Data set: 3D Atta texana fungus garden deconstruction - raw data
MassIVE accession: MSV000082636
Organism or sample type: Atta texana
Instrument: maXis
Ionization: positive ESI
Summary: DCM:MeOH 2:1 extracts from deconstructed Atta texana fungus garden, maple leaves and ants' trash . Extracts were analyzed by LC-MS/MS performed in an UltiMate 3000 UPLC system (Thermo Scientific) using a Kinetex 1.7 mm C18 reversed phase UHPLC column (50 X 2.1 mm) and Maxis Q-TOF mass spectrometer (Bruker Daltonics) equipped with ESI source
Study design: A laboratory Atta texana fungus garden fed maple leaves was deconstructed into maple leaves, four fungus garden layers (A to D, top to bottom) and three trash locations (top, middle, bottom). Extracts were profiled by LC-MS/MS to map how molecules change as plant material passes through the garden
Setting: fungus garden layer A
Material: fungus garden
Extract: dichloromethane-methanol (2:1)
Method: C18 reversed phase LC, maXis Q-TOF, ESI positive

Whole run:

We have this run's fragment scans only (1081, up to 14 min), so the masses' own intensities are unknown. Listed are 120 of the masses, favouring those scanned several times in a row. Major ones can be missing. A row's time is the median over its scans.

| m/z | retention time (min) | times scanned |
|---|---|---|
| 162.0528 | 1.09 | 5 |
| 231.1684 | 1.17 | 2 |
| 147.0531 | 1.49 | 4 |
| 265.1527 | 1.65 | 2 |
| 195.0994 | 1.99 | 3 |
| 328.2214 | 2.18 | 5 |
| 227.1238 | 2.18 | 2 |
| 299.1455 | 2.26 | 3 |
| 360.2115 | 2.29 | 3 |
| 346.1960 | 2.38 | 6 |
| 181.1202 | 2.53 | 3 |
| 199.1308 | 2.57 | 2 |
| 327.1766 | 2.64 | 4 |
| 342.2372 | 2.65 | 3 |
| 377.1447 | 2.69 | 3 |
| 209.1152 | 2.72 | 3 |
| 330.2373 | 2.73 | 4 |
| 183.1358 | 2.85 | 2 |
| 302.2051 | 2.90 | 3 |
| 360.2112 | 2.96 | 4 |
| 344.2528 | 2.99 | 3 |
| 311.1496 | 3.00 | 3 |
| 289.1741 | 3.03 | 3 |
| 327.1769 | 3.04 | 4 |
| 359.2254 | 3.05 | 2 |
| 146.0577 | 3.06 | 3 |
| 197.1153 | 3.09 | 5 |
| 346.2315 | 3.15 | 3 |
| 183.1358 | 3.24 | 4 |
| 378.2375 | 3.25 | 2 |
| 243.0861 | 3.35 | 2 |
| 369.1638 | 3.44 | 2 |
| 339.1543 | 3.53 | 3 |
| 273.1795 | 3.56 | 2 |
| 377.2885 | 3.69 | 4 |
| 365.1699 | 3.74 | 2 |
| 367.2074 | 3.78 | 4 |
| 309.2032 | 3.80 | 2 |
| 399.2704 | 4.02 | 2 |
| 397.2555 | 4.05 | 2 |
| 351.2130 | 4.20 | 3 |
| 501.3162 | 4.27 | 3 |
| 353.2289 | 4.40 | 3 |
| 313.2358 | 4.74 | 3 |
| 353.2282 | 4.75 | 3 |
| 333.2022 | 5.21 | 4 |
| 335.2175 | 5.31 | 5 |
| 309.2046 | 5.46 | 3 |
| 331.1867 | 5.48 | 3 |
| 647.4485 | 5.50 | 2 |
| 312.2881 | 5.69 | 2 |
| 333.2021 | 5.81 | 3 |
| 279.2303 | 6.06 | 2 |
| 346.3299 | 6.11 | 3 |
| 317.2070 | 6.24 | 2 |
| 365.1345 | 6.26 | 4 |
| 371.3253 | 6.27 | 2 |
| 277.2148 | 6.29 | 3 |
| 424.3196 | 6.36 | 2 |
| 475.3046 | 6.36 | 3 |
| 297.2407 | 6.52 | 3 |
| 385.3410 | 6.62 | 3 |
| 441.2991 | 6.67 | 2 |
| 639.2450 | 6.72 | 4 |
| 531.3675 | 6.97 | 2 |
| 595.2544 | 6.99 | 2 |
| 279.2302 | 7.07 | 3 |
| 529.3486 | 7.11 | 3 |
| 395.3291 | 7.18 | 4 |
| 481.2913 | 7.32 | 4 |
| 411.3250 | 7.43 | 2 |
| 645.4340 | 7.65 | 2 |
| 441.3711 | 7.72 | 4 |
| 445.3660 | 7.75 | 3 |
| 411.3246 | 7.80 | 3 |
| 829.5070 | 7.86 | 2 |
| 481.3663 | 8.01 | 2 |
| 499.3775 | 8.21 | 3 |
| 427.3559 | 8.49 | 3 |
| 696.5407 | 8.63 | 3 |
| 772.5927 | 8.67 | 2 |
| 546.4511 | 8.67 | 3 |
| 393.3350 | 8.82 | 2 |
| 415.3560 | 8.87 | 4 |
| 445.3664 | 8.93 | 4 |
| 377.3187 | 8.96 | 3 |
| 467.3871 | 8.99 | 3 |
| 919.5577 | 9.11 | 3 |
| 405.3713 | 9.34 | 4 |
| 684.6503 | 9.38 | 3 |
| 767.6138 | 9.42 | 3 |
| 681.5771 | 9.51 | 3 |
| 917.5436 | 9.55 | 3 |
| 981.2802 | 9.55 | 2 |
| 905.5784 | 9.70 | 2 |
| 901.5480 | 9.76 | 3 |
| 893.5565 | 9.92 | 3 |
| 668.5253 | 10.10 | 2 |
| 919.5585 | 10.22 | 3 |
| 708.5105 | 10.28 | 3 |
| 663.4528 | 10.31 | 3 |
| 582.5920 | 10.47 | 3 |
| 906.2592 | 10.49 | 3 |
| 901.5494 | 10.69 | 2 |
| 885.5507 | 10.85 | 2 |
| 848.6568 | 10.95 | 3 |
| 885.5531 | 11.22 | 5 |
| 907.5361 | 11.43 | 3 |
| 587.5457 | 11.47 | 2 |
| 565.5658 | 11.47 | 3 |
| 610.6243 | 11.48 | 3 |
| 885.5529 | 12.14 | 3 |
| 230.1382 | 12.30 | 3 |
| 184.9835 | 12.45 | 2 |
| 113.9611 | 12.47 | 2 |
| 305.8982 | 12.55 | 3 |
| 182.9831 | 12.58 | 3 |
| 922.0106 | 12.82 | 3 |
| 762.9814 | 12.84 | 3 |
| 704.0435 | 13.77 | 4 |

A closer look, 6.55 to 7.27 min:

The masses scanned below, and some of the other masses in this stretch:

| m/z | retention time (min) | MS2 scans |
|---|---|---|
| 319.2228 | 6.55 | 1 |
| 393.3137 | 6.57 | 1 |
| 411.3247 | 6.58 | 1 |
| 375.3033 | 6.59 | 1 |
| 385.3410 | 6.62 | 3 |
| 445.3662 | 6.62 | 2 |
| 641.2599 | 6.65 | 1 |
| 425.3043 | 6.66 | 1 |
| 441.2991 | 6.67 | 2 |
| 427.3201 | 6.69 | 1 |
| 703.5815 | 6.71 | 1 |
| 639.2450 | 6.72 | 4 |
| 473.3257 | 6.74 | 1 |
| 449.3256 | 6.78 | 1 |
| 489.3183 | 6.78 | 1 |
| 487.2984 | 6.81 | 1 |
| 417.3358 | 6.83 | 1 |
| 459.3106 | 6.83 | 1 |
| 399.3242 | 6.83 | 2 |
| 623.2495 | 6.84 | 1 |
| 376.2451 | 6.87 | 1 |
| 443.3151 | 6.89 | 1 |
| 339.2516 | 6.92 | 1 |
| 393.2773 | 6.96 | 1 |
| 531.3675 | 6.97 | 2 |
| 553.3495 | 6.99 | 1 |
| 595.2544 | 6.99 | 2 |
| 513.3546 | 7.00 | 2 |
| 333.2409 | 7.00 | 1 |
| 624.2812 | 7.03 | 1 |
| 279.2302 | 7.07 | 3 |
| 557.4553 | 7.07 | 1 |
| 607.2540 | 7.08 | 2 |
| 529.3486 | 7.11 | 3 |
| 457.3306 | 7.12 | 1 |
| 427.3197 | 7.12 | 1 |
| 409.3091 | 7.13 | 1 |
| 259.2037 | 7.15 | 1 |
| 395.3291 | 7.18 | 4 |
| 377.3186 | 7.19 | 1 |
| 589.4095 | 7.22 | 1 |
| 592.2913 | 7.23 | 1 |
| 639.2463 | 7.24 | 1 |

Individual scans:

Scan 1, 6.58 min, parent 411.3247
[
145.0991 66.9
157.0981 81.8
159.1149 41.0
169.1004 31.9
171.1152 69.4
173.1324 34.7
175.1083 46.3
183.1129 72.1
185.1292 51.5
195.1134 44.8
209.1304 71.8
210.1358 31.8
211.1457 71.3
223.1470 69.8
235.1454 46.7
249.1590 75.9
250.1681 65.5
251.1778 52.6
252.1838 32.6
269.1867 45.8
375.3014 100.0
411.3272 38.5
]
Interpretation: Tentative composition C28H43O2+. This scan alone may not settle the call. Much of the strong signal is not assigned to this ion.

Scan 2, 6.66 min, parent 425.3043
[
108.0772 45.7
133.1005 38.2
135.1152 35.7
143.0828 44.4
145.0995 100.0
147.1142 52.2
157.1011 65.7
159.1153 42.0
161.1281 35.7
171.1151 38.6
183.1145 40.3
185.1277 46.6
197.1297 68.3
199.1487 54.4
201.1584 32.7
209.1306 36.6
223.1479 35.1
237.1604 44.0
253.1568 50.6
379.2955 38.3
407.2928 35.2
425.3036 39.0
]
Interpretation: Tentative composition C28H41O3+. This scan alone may not settle the call. Much of the strong signal is not assigned to this ion.

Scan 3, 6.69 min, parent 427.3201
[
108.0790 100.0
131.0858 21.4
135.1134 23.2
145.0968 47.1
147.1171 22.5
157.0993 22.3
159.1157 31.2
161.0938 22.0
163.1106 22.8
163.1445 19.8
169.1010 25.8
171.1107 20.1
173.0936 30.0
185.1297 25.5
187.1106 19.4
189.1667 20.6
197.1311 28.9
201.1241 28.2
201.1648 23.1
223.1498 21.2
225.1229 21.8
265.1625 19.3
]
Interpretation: Tentative composition C28H43O3+. Much of the strong signal is not assigned to this ion.

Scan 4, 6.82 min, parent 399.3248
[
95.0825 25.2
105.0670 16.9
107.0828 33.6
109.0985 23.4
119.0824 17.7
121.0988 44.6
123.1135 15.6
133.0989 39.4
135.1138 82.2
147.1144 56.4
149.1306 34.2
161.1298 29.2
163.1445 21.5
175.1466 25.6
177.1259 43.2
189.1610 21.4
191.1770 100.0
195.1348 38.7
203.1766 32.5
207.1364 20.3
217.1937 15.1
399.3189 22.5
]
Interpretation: Tentative composition C27H43O2+. This scan alone may not settle the call. Much of the strong signal is not assigned to this ion.

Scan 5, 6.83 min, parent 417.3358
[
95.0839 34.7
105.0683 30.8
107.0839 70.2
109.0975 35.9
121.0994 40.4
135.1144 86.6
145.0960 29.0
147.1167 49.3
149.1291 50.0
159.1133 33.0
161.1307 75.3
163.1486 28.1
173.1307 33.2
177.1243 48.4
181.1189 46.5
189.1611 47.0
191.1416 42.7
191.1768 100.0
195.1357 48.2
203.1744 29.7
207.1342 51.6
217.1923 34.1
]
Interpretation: Tentative composition C27H45O3+. This ion alone may not settle the call. Much of the strong signal is not assigned to this ion.

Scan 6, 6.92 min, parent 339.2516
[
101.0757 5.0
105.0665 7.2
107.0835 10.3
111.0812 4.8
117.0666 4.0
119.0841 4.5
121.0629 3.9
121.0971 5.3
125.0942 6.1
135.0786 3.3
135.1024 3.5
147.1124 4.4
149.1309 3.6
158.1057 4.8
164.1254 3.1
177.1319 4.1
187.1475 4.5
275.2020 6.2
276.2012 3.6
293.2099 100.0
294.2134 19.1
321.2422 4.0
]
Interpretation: Ion formula C20H35O4+; adduct and structure open.
Peak formulas, by exact mass:
111.0812 C7H11O+
293.2099 C18H29O3+ (C2H6O lost)
321.2422 C20H33O3+ (H2O lost)

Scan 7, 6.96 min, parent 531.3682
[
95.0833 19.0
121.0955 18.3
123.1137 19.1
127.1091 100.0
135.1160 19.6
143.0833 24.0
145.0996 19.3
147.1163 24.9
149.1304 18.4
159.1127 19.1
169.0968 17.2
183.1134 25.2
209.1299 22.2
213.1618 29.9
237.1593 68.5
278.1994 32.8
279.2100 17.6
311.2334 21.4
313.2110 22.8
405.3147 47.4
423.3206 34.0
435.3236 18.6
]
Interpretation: Tentative composition C32H51O6+. This scan alone may not settle the call. Much of the strong signal is not assigned to this ion.

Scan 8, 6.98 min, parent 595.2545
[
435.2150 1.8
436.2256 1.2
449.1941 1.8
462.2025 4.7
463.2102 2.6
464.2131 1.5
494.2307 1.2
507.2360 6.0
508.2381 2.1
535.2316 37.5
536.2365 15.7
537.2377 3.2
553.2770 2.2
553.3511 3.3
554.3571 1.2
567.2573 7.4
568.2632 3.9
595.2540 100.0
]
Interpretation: C34H35N4O6+; most likely C34H34N4O6 as [M+H]+. No structure assigned. This scan alone may not settle the call.
Peak formulas, by exact mass:
435.2150 C27H31O5+
462.2025 C26H28N3O5+
535.2316 C32H31N4O4+ (C2H4O2 lost)
567.2573 C33H35N4O5+ (CO lost)
595.2540 precursor

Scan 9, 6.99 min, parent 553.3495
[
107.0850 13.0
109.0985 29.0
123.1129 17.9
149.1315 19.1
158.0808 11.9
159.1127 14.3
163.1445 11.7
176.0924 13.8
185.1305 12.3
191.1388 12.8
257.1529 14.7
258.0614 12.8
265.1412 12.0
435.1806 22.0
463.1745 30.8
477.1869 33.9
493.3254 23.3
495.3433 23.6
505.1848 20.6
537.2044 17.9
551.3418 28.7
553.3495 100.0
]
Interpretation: Tentative composition C32H50NaO6+.

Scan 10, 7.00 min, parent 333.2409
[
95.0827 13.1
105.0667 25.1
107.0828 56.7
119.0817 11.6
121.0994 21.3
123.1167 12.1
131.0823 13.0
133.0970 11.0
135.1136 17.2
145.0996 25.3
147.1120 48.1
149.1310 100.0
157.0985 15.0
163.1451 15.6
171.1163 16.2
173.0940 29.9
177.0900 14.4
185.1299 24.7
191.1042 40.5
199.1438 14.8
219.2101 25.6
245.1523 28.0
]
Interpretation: Tentative composition C21H33O3+. This scan alone may not settle the call. Much of the strong signal is not assigned to this ion.

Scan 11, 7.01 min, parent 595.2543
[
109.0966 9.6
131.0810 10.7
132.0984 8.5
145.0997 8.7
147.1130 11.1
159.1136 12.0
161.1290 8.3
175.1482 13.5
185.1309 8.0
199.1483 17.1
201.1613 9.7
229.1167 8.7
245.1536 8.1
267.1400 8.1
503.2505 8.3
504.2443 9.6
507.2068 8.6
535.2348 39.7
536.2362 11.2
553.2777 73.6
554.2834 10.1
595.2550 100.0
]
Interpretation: Tentative composition C34H35N4O6+. This scan alone may not settle the call.

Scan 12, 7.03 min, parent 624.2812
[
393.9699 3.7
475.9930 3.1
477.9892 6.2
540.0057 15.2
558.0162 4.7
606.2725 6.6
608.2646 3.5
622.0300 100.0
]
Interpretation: Tentative composition C35H38N5O6+. This ion alone may not settle the call. Much of the strong signal is not assigned to this ion.

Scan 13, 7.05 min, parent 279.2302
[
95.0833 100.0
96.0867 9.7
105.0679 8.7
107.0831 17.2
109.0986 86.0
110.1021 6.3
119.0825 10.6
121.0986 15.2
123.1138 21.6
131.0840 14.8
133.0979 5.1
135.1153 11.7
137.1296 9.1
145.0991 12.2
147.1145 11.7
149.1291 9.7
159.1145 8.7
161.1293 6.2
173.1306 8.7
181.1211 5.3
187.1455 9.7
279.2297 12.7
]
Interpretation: Tentative composition C18H31O2+. This scan alone may not settle the call. Much of the strong signal is not assigned to this ion.

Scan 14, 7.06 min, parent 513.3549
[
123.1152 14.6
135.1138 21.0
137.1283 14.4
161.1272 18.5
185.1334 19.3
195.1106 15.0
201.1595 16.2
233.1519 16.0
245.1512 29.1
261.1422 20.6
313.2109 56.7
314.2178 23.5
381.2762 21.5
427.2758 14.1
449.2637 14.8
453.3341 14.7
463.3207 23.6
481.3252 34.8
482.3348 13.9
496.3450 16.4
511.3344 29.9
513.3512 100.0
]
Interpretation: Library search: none. Formula: undetermined. Losses from the precursor: C2H4O2 to 453.3341.

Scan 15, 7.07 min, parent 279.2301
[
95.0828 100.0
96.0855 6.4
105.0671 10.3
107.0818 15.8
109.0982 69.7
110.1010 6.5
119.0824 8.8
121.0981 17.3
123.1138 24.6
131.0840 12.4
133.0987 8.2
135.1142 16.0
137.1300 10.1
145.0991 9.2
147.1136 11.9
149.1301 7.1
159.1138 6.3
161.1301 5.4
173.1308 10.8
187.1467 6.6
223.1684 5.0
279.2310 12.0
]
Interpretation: Ion formula C18H31O2+; adduct and structure open. This scan alone may not settle the call. Much of the strong signal is not assigned to this ion.

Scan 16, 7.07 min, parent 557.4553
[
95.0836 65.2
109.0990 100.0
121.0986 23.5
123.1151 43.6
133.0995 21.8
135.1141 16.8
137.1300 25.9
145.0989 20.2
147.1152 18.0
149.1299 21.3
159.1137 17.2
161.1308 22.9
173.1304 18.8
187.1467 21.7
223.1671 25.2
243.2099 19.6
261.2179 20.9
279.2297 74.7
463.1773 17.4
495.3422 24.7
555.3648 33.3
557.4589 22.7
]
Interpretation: Tentative composition C36H61O4+. This ion alone may not settle the call. Much of the strong signal is not assigned to this ion.

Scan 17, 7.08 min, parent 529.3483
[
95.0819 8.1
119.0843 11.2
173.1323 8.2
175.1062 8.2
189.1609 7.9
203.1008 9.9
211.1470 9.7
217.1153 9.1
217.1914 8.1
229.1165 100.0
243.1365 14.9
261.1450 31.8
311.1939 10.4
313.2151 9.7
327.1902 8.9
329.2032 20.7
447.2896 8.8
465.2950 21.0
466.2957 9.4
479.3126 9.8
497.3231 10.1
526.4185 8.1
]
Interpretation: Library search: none. Formula: undetermined. Losses from the precursor: CH4O to 497.3231. By mass alone: 173.1323 C13H17+.

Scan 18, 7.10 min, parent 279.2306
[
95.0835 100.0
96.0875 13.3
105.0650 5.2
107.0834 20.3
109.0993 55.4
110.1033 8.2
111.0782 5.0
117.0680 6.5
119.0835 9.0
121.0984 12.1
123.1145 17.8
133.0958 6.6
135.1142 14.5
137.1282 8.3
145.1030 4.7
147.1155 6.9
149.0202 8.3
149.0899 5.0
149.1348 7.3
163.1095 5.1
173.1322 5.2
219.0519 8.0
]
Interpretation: Tentative composition C18H31O2+. This scan alone may not settle the call. Much of the strong signal is not assigned to this ion.

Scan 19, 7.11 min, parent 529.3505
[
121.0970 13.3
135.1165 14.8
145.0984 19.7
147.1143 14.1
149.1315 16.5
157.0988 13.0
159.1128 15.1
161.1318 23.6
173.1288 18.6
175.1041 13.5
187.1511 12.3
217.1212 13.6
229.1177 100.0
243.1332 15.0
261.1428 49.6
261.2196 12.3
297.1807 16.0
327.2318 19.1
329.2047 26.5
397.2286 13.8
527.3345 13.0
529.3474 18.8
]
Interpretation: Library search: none. Formula: undetermined. By mass alone: 161.1318 C12H17+, 159.1128 C7H15N2O2+, 135.1165 C10H15+, 121.0970 C4H13N2O2+.

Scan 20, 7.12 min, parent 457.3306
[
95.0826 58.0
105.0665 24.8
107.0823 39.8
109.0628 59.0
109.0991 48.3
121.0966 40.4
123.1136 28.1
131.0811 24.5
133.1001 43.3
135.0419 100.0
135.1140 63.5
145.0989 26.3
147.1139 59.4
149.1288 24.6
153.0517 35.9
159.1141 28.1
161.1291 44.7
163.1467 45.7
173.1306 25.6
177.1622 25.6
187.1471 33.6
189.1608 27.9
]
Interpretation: Ion formula C29H45O4+; adduct and structure open. This scan alone may not settle the call. Much of the strong signal is not assigned to this ion.

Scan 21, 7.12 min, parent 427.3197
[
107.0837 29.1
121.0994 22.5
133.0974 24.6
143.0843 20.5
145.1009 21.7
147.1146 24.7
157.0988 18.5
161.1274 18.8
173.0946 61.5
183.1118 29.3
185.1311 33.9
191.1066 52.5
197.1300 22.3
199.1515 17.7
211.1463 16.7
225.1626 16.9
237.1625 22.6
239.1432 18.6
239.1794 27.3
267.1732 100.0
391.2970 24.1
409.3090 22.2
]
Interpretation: Ion formula C28H43O3+; adduct and structure open. This scan alone may not settle the call.

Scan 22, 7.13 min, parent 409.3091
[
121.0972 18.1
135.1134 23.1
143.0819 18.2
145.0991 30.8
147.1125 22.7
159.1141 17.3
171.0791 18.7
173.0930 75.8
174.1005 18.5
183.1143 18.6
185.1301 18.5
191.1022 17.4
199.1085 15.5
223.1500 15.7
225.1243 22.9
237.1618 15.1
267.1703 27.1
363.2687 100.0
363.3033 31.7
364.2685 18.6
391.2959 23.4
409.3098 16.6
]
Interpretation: Ion formula C28H41O2+; adduct and structure open. This scan alone may not settle the call. Much of the strong signal is not assigned to this ion.

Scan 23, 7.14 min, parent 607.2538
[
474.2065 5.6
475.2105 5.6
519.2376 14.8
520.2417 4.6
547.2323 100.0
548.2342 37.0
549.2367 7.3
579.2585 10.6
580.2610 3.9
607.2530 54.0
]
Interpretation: Tentative composition C35H35N4O6+. This scan alone may not settle the call.
Peak formulas, by exact mass:
474.2065 C32H28NO3+
519.2376 C32H31N4O3+ (C3H4O3 lost)
547.2323 C33H31N4O4+ (C2H4O2 lost)
579.2585 C34H35N4O5+ (CO lost)
607.2530 precursor

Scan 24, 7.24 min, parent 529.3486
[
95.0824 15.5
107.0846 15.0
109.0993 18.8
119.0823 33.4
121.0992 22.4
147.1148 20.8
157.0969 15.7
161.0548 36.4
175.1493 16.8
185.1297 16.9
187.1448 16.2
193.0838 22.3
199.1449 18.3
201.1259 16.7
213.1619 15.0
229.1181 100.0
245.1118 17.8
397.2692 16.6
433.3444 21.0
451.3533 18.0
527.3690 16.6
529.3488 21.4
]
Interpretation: Tentative composition C30H50NaO6+.
Peak formulas, by exact mass:
107.0846 C8H11+
193.0838 C9H14NaO3+
201.1259 C12H18NaO+
397.2692 C24H38NaO3+
433.3444 C29H46NaO+ (CH4O5 lost)
451.3533 C29H48NaO2+ (CH2O4 lost)
529.3488 precursor

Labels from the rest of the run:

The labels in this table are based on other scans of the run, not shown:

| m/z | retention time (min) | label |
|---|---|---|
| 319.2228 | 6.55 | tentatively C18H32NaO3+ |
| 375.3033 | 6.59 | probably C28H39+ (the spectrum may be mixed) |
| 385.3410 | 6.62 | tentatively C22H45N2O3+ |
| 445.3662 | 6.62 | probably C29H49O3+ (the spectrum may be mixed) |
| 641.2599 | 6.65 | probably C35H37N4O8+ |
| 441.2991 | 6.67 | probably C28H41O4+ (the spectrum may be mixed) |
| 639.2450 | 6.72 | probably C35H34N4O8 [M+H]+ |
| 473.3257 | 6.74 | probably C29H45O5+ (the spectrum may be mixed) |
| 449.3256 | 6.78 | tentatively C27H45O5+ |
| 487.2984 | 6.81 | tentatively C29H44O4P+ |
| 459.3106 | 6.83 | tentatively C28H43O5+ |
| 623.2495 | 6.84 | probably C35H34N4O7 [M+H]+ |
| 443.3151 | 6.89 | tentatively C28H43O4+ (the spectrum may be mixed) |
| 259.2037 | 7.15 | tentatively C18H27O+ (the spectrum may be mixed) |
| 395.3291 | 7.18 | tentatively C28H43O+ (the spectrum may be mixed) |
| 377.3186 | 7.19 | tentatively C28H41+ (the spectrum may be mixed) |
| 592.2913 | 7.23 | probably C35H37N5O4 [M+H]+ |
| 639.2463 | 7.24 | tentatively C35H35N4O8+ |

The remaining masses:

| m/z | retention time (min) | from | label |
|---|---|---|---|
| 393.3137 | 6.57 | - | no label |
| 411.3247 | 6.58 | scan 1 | tentatively C28H43O2+ (the spectrum may be mixed) |
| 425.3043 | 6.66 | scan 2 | tentatively C28H41O3+ (the spectrum may be mixed) |
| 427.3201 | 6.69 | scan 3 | tentatively C28H43O3+ (the spectrum may be mixed) |
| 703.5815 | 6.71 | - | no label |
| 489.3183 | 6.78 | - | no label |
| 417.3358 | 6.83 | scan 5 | tentatively C27H45O3+ (the spectrum may be mixed) |
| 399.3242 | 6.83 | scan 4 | tentatively C27H43O2+ (the spectrum may be mixed) |
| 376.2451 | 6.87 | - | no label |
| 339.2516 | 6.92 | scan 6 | C20H35O4+ |
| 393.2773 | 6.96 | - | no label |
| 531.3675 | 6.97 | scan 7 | tentatively C32H51O6+ (the spectrum may be mixed) |
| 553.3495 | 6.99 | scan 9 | tentatively C32H50NaO6+ |
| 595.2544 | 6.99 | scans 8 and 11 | probably C34H34N4O6 [M+H]+ |
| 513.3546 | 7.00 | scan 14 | no label |
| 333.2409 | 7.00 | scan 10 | tentatively C21H33O3+ (the spectrum may be mixed) |
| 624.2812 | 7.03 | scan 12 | tentatively C35H38N5O6+ (the spectrum may be mixed) |
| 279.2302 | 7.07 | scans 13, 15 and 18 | tentatively C18H31O2+ (the spectrum may be mixed) |
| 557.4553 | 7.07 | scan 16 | tentatively C36H61O4+ (the spectrum may be mixed) |
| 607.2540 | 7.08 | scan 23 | tentatively C35H35N4O6+ |
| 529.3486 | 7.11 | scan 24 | tentatively C30H50NaO6+ |
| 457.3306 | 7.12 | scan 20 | probably C29H45O4+ (the spectrum may be mixed) |
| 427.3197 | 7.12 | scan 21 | probably C28H43O3+ |
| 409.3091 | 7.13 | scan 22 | probably C28H41O2+ (the spectrum may be mixed) |
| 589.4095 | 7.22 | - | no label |